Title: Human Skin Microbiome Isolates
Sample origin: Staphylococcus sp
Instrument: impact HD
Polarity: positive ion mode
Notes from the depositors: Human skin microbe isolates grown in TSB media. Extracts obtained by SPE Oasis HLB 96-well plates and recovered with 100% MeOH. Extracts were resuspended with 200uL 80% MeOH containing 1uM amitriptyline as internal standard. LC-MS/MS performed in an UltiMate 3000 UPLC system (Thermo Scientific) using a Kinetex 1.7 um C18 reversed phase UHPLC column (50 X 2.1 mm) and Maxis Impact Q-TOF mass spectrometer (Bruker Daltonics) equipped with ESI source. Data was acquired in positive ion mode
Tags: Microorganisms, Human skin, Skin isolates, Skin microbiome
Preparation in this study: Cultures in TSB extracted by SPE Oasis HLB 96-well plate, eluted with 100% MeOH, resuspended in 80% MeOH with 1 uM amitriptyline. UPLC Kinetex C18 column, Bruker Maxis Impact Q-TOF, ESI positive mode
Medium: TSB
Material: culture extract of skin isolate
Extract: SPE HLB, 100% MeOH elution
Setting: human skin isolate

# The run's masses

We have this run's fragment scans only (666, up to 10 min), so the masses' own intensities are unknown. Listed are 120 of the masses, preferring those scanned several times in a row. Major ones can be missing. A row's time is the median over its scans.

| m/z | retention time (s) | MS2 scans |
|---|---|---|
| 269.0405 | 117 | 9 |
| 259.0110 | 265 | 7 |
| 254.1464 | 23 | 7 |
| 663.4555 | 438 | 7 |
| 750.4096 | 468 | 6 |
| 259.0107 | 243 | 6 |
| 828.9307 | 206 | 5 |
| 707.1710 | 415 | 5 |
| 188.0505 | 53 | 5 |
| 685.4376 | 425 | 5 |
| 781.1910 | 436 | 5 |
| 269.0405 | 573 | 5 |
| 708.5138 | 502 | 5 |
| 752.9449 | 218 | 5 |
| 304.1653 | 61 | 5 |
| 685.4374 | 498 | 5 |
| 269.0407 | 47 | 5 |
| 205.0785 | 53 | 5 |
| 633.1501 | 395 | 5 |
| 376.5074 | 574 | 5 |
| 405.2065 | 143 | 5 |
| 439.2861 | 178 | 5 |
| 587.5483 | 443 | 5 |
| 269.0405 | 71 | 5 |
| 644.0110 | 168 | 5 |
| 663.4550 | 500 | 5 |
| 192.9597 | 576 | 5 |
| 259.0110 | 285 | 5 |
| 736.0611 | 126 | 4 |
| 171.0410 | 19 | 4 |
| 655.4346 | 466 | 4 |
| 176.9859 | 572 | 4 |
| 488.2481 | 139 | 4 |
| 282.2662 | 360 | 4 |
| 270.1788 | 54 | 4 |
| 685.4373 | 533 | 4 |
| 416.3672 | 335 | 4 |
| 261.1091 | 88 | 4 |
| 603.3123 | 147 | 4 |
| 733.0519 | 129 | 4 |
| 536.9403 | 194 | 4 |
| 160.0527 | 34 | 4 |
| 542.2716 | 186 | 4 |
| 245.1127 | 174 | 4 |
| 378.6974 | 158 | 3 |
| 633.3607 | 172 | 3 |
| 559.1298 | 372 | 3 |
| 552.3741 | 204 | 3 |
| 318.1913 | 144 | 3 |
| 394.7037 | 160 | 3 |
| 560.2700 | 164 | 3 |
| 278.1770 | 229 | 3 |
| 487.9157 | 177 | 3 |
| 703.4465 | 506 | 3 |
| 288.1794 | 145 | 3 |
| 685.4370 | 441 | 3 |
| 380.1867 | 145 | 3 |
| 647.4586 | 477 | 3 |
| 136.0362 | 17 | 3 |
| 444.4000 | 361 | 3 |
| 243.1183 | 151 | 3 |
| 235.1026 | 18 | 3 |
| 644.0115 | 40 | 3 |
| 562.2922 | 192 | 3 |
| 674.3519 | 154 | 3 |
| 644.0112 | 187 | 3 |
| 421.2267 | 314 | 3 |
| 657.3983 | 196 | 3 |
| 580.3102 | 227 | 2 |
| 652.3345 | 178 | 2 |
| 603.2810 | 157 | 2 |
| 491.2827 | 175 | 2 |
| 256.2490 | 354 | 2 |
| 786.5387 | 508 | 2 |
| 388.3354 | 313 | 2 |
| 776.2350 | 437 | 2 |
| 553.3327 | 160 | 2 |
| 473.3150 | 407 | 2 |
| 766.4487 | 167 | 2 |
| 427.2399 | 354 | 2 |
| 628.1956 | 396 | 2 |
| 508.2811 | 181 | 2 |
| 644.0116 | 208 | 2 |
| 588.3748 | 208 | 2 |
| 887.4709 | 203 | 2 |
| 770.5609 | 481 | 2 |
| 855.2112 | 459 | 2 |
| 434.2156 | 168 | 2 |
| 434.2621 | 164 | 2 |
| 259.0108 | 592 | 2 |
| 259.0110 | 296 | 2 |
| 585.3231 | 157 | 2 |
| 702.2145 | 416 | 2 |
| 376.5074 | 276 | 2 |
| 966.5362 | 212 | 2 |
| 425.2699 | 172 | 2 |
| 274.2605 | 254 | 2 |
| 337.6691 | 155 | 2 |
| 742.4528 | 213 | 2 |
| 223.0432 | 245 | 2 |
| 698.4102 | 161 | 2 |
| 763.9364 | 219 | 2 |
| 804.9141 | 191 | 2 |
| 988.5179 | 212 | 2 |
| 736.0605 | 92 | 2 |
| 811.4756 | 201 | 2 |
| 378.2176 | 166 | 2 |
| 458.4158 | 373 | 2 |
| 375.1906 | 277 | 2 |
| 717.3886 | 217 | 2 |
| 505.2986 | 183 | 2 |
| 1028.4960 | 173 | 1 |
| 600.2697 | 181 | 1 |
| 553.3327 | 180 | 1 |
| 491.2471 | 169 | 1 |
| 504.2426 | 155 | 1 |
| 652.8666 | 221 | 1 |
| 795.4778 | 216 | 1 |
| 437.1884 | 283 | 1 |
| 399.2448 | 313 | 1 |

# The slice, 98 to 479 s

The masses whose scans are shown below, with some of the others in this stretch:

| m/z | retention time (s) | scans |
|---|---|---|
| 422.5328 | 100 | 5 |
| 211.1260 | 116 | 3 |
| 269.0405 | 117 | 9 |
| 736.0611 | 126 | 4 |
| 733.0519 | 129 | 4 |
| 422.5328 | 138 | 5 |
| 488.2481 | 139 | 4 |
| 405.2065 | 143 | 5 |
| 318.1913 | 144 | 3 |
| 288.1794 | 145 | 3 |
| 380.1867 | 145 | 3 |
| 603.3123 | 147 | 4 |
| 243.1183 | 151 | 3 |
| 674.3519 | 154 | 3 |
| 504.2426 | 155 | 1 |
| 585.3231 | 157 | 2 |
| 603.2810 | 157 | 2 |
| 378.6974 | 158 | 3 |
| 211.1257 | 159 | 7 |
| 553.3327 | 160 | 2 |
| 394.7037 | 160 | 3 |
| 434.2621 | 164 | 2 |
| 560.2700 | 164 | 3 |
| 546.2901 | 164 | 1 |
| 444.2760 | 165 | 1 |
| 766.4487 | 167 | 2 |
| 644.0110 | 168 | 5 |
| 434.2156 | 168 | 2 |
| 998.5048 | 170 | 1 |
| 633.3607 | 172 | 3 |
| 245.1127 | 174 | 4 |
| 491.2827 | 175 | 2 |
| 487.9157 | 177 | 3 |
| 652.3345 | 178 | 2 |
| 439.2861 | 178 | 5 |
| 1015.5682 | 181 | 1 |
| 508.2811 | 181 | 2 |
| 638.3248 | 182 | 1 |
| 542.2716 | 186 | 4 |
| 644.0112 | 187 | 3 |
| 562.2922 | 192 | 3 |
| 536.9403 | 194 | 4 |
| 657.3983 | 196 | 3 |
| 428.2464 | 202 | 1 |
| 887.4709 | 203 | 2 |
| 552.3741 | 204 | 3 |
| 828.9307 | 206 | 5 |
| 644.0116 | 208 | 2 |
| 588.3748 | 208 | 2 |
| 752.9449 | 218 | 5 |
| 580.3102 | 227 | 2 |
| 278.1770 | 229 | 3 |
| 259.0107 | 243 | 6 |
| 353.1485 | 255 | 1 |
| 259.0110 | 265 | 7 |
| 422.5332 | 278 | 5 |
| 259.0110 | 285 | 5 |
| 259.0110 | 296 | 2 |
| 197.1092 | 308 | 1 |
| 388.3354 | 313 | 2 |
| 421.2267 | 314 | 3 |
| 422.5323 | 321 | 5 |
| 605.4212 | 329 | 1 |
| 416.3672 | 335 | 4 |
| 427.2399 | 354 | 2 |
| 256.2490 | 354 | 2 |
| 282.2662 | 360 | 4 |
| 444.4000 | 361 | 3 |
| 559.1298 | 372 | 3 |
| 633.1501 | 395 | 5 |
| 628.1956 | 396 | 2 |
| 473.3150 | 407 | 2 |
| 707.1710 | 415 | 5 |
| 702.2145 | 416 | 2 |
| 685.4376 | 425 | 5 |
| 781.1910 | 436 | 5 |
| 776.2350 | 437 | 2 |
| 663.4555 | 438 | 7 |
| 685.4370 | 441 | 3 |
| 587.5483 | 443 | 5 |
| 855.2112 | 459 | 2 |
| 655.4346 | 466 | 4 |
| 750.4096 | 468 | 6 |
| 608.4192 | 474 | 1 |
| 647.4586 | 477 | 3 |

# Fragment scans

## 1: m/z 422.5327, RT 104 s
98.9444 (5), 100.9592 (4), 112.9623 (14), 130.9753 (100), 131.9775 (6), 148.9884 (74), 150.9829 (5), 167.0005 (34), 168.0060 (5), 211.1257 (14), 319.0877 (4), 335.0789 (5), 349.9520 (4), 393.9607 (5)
Likely inorganic or metal-containing ion. (p = 0.80)

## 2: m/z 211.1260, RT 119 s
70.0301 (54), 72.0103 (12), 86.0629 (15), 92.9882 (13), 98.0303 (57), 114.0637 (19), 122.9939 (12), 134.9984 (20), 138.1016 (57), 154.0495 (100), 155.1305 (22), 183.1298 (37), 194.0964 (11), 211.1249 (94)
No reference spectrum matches. Formula: undetermined. Precursor loses CO to 183.1298.

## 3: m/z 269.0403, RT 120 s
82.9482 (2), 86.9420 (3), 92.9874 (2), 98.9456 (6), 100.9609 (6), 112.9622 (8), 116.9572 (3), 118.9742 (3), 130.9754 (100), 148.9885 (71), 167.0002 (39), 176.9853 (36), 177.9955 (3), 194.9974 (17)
Likely inorganic or metal-containing ion. (p = 0.80)

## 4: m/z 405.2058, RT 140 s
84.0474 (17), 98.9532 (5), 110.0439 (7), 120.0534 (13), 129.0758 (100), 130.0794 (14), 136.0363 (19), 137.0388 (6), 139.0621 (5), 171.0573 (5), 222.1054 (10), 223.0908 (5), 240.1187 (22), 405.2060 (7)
Probably not a sample metabolite as such: magnesium adduct ion, MgC14H34N2O8Na+. (p = 0.58)

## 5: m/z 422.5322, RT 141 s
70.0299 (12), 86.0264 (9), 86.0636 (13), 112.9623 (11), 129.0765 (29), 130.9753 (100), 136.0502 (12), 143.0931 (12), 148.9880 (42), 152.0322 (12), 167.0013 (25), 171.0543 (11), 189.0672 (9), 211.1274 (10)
Likely inorganic or metal-containing ion. A better scan would help confirm this. (p = 0.78)

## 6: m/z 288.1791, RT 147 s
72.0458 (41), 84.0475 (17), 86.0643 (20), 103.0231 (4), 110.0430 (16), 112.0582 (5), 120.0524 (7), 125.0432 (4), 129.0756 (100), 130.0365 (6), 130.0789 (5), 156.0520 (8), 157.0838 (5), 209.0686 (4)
Probably not a sample metabolite as such: magnesium adduct ion, MgC13H28O5+. (p = 0.64)

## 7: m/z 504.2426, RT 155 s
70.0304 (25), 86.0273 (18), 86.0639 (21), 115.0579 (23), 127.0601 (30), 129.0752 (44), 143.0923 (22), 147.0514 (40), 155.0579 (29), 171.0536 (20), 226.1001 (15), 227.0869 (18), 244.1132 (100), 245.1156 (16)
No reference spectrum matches. Formula: undetermined. Fragments with one fitting formula: 143.0923 C5H11N4O+.

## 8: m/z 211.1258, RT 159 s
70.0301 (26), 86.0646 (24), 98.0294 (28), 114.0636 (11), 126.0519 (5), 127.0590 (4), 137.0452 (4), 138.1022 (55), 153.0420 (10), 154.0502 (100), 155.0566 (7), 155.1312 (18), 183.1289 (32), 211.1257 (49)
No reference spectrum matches. Formula: undetermined.

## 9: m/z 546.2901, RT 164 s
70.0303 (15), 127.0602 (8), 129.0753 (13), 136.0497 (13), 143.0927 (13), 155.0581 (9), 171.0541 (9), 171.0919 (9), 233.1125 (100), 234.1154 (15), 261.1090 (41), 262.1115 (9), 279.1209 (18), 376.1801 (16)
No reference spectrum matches. Formula: undetermined. Fragments with one fitting formula: 171.0919 C11H11N2+, 143.0927 C5H11N4O+.

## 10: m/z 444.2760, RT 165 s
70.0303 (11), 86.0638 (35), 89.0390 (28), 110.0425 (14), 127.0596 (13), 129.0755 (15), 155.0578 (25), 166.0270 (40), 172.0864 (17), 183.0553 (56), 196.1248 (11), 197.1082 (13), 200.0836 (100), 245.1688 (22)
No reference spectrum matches. Formula: undetermined. Fragments with one fitting formula: 172.0864 C10H10N3+, 89.0390 C7H5+.

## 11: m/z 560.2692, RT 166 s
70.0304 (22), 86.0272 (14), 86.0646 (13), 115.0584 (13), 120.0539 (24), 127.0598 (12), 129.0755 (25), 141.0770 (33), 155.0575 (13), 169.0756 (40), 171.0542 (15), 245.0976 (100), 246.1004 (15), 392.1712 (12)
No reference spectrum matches. Formula: undetermined. Fragments with one fitting formula: 141.0770 C5H9N4O+.

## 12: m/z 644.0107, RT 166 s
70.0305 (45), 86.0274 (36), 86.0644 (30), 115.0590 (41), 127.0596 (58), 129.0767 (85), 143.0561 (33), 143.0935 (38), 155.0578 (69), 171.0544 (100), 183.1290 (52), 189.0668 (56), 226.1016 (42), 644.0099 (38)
Best formula C23H18BrF2N7O6 as [M+K]+; not identified further.
Peak assignments:
644.0099 = C23H18BrF2KN7O6+ precursor
171.0544 = C10H7N2O+
143.0935 = C5H11N4O+
143.0561 = C4H7N4O2+
129.0767 = C4H9N4O+

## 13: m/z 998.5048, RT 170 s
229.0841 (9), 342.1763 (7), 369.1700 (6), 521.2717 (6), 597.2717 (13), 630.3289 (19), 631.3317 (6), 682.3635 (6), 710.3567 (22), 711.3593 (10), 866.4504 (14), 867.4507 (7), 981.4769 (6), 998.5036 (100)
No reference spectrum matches. Formula: undetermined. Precursor loses NH3 to 981.4769.

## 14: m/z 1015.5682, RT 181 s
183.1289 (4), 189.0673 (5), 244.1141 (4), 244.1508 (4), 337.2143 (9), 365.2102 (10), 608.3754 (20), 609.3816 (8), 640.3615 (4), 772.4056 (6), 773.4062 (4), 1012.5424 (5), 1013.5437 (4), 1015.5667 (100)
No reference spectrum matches. Formula: undetermined.

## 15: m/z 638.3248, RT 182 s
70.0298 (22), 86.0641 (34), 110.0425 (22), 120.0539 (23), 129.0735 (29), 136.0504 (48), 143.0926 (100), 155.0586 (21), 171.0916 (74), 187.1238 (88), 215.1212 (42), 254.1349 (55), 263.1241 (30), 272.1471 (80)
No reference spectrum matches. Formula: undetermined. Fragments with one fitting formula: 171.0916 C11H11N2+, 143.0926 C5H11N4O+.

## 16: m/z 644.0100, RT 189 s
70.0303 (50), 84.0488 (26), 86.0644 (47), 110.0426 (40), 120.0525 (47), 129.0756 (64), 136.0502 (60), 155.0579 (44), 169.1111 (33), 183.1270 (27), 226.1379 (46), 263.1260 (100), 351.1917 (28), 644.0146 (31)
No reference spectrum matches. Formula: undetermined.

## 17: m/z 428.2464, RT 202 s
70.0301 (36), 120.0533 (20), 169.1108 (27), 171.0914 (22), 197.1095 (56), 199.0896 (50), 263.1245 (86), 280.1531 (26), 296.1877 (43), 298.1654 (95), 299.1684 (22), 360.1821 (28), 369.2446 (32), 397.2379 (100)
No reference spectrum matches. Formula: undetermined. Precursor loses C5H8 to 360.1821. Fragments with one fitting formula: 171.0914 C11H11N2+.

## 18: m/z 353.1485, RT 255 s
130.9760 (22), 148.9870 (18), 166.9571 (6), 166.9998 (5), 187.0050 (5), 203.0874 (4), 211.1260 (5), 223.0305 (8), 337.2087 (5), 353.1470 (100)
Tentative composition C18H22N2NaO4+. A better scan would help confirm this.

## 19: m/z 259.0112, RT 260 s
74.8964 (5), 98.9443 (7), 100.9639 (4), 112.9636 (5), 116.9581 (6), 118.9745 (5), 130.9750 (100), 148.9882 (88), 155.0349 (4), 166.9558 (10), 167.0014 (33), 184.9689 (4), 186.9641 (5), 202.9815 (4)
Likely inorganic or metal-containing ion. A better scan would help confirm this. (p = 0.78)

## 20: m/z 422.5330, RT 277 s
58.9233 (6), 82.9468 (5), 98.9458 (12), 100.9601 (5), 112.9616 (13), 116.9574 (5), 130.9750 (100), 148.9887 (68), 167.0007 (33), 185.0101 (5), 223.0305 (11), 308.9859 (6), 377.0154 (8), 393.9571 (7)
Likely inorganic or metal-containing ion. (p = 0.80)

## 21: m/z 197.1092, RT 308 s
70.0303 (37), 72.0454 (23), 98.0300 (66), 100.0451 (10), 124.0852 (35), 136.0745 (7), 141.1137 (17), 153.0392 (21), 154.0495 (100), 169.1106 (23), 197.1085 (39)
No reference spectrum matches. Formula: undetermined.

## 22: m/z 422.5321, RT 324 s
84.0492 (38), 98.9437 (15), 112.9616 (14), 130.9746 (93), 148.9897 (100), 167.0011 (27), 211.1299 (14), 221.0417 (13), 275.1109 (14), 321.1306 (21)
Likely inorganic or metal-containing ion. (p = 0.80)

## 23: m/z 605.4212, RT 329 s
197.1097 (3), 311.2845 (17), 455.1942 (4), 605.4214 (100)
Tentative composition C36H59N2NaO2P+. (p = 0.76)

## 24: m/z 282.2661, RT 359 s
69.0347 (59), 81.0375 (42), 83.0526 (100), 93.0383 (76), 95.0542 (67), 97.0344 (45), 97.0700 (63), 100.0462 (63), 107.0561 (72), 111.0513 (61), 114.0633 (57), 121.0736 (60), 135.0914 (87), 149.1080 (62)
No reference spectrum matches. Formula: undetermined.

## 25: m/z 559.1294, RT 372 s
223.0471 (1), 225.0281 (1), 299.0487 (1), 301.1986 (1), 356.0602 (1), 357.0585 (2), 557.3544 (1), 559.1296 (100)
Tentative composition C26H25ClN6NaO3S+. A better scan would help confirm this. (p = 0.69).
Ranked candidates for C26H25ClN6O3S [M+Na]+:
N#CCCN(C1CCCC1)S(=O)(=O)c1ccc(Nc2ncc3c(n2)-c2ccc(Cl)cc2NC(=O)C3)cc1: 8%
[C-]#[N+]CCN(C1CCCC1)S(=O)(=O)c1ccc(Nc2ncc3c(n2)-c2ccc(Cl)cc2NC(=O)C3)cc1: 3%
not listed: 89%
Peak assignments:
559.1296 = C26H25ClN6NaO3S+ precursor
357.0585 = C22H13O3S+

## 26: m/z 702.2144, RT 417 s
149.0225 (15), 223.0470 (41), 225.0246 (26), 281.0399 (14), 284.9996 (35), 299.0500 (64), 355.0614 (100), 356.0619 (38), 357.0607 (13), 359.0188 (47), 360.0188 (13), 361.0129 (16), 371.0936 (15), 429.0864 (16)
Level 4: C30H34F3N3O13 | [M+H]+.
Peak assignments:
225.0246 = C6H9O9+
223.0470 = C11H6F3N2+
149.0225 = C8H5O3+

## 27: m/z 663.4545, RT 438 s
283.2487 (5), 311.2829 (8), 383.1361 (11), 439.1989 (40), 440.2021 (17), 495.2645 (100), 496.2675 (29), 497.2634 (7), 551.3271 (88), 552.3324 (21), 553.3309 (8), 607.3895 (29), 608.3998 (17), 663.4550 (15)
Neutral formula C42H63O4P ([M+H]+); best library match Tris(2,4-di-tert-butylphenyl)phosphate, SMILES O(c1ccc(C(C)(C)C)cc1C(C)(C)C)P(=O)(Oc1ccc(C(C)(C)C)cc1C(C)(C)C)Oc1ccc(C(C)(C)C)cc1C(C)(C)C. Stereochemistry is not determined.
Peak assignments:
663.4550 = C42H64O4P+ precursor
608.3998 = C38H57O4P+•
607.3895 = C38H56O4P+
551.3271 = C34H48O4P+
495.2645 = C30H40O4P+

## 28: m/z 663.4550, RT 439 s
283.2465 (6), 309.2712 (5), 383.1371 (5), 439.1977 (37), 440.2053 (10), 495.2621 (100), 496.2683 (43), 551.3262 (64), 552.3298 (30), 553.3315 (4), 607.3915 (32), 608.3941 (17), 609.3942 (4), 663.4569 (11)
The ion is C42H64O4P+. A better scan would help confirm this.

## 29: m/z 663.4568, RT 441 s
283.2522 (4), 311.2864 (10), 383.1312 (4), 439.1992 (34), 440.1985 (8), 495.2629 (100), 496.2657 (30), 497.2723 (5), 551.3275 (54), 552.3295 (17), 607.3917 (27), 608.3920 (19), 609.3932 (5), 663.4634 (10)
Putatively Tris(2,4-di-tert-butylphenyl)phosphate (C42H63O4P, [M+H]+): CC(C)(C)c1ccc(OP(=O)(Oc2ccc(C(C)(C)C)cc2C(C)(C)C)Oc2ccc(C(C)(C)C)cc2C(C)(C)C)c(C(C)(C)C)c1.
Peak assignments:
607.3917 = C38H56O4P+
551.3275 = C34H48O4P+

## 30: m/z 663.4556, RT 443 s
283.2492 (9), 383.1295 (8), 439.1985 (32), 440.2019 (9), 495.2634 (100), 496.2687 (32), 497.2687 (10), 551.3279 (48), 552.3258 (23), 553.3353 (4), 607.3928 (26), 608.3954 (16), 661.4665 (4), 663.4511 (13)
Neutral formula C42H63O4P ([M+H]+); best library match Tris(2,4-di-tert-butylphenyl)phosphate, SMILES CC(C)(C)c1ccc(OP(=O)(Oc2ccc(C(C)(C)C)cc2C(C)(C)C)Oc2ccc(C(C)(C)C)cc2C(C)(C)C)c(C(C)(C)C)c1. Regioisomers cannot be ruled out by MS2.
Peak assignments:
663.4511 = C42H64O4P+ precursor
607.3928 = C38H56O4P+
551.3279 = C34H48O4P+

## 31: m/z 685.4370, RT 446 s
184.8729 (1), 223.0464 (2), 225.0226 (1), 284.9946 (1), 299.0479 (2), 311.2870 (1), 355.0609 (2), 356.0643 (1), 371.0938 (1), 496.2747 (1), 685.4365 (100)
Appears at about the same time as scan 27, and together they fit one molecule, C42H63O4P, as [M+H]+ there and [M+Na]+ here. That would make the ion C42H63NaO4P+.

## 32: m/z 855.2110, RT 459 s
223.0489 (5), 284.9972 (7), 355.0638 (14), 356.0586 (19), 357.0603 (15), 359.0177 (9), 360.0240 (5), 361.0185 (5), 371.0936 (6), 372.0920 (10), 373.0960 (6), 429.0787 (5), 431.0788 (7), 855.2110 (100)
Tentative composition C42H40NaO18+. A better scan would help confirm this. (p = 0.77).
Peak assignments:
855.2110 = C42H40NaO18+ precursor
431.0788 = C15H20NaO13+
429.0787 = C19H18NaO10+
373.0960 = C10H22NaO13+
371.0936 = C14H20NaO10+
361.0185 = C16H9O10+
357.0603 = C18H13O8+
355.0638 = C13H16NaO10+

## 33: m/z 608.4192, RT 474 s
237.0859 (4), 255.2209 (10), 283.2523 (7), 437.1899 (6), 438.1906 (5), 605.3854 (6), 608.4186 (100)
Tentative composition C31H64NO6P2+. A better scan would help confirm this.

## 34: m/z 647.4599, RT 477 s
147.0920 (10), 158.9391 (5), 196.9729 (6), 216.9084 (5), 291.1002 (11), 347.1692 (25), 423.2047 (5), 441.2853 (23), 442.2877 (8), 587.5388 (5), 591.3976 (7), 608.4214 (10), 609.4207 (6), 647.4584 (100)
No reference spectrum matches. Formula: undetermined. Precursor loses C4H8 to 591.3976. Fragments with one fitting formula: 147.0920 C9H11N2+.

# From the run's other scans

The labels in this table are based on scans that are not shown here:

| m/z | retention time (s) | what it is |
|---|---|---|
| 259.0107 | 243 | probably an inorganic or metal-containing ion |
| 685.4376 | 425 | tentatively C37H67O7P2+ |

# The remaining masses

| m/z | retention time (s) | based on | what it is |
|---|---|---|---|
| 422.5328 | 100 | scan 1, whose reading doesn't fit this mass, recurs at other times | unlabelled (perhaps background, or a peak's tail) |
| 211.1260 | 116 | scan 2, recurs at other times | unlabelled (perhaps background, or a peak's tail) |
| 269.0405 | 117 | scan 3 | probably an inorganic or metal-containing ion |
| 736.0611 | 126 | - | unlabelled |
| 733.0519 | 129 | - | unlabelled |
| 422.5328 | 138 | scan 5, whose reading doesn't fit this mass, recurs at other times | unlabelled (perhaps background, or a peak's tail) |
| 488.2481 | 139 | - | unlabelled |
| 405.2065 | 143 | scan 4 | probably a magnesium adduct ion |
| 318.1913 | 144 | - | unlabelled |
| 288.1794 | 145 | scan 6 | probably a magnesium adduct ion |
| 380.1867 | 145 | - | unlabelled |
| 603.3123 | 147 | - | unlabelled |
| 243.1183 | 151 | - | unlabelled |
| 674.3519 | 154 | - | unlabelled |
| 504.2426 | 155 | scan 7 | unlabelled |
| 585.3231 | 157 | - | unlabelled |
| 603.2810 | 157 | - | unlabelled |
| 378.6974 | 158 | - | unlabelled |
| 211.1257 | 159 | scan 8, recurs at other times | unlabelled (perhaps background, or a peak's tail) |
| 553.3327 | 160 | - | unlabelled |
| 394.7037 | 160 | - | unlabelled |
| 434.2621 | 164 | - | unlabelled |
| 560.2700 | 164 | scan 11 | unlabelled |
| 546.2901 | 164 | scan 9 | unlabelled |
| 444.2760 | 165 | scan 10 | unlabelled |
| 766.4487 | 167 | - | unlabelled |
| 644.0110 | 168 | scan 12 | probably C23H18BrF2N7O6 [M+K]+ |
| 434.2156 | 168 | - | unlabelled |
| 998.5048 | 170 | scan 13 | unlabelled |
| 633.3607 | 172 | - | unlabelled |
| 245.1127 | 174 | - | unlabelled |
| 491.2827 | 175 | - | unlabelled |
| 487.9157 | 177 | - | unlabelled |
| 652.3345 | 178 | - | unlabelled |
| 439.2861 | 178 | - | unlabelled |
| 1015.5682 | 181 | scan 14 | unlabelled |
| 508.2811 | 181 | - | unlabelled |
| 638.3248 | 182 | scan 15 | unlabelled |
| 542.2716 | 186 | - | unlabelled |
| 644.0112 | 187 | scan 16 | unlabelled |
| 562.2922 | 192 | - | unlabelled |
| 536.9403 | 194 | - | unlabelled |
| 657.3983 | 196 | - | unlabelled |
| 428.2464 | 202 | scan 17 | unlabelled |
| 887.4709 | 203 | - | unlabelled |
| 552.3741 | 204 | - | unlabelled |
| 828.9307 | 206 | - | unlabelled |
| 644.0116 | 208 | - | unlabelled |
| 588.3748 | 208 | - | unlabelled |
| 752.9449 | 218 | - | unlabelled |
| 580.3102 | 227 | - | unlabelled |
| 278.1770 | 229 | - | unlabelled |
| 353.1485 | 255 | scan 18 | tentatively C18H22N2NaO4+ |
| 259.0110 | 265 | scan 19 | probably an inorganic or metal-containing ion |
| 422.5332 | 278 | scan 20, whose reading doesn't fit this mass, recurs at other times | unlabelled (perhaps background, or a peak's tail) |
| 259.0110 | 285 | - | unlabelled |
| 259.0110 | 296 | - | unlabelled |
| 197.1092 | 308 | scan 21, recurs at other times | unlabelled (perhaps background, or a peak's tail) |
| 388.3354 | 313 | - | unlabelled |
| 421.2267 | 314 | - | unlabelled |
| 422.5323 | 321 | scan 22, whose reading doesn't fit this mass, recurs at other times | unlabelled (perhaps background, or a peak's tail) |
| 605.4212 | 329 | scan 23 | tentatively C36H59N2NaO2P+ |
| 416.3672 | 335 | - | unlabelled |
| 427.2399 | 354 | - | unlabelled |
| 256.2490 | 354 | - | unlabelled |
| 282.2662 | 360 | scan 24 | unlabelled |
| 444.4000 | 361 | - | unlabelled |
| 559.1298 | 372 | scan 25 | tentatively C26H25ClN6NaO3S+ |
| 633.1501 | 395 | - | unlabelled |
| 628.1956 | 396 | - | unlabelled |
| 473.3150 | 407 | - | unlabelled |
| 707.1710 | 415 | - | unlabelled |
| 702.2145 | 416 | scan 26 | probably C30H34F3N3O13 [M+H]+ |
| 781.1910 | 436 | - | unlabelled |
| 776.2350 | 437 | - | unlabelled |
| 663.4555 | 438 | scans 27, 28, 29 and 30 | putatively Tris(2,4-di-tert-butylphenyl)phosphate, C42H63O4P [M+H]+, usually a lab contaminant |
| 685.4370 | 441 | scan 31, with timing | probably [M+Na]+ of the molecule that gives 663.4555 (putatively Tris(2,4-di-tert-butylphenyl)phosphate), usually a lab contaminant |
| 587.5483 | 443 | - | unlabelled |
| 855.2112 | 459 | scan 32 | tentatively C42H40NaO18+ |
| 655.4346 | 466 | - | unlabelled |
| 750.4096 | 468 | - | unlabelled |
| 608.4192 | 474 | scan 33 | tentatively C31H64NO6P2+ |
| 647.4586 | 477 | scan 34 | unlabelled |

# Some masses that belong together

- At 438 s, 2 masses probably come from one molecule, putatively Tris(2,4-di-tert-butylphenyl)phosphate (C42H63O4P), usually a lab contaminant: 663.4555 [M+H]+ and 685.4370 [M+Na]+.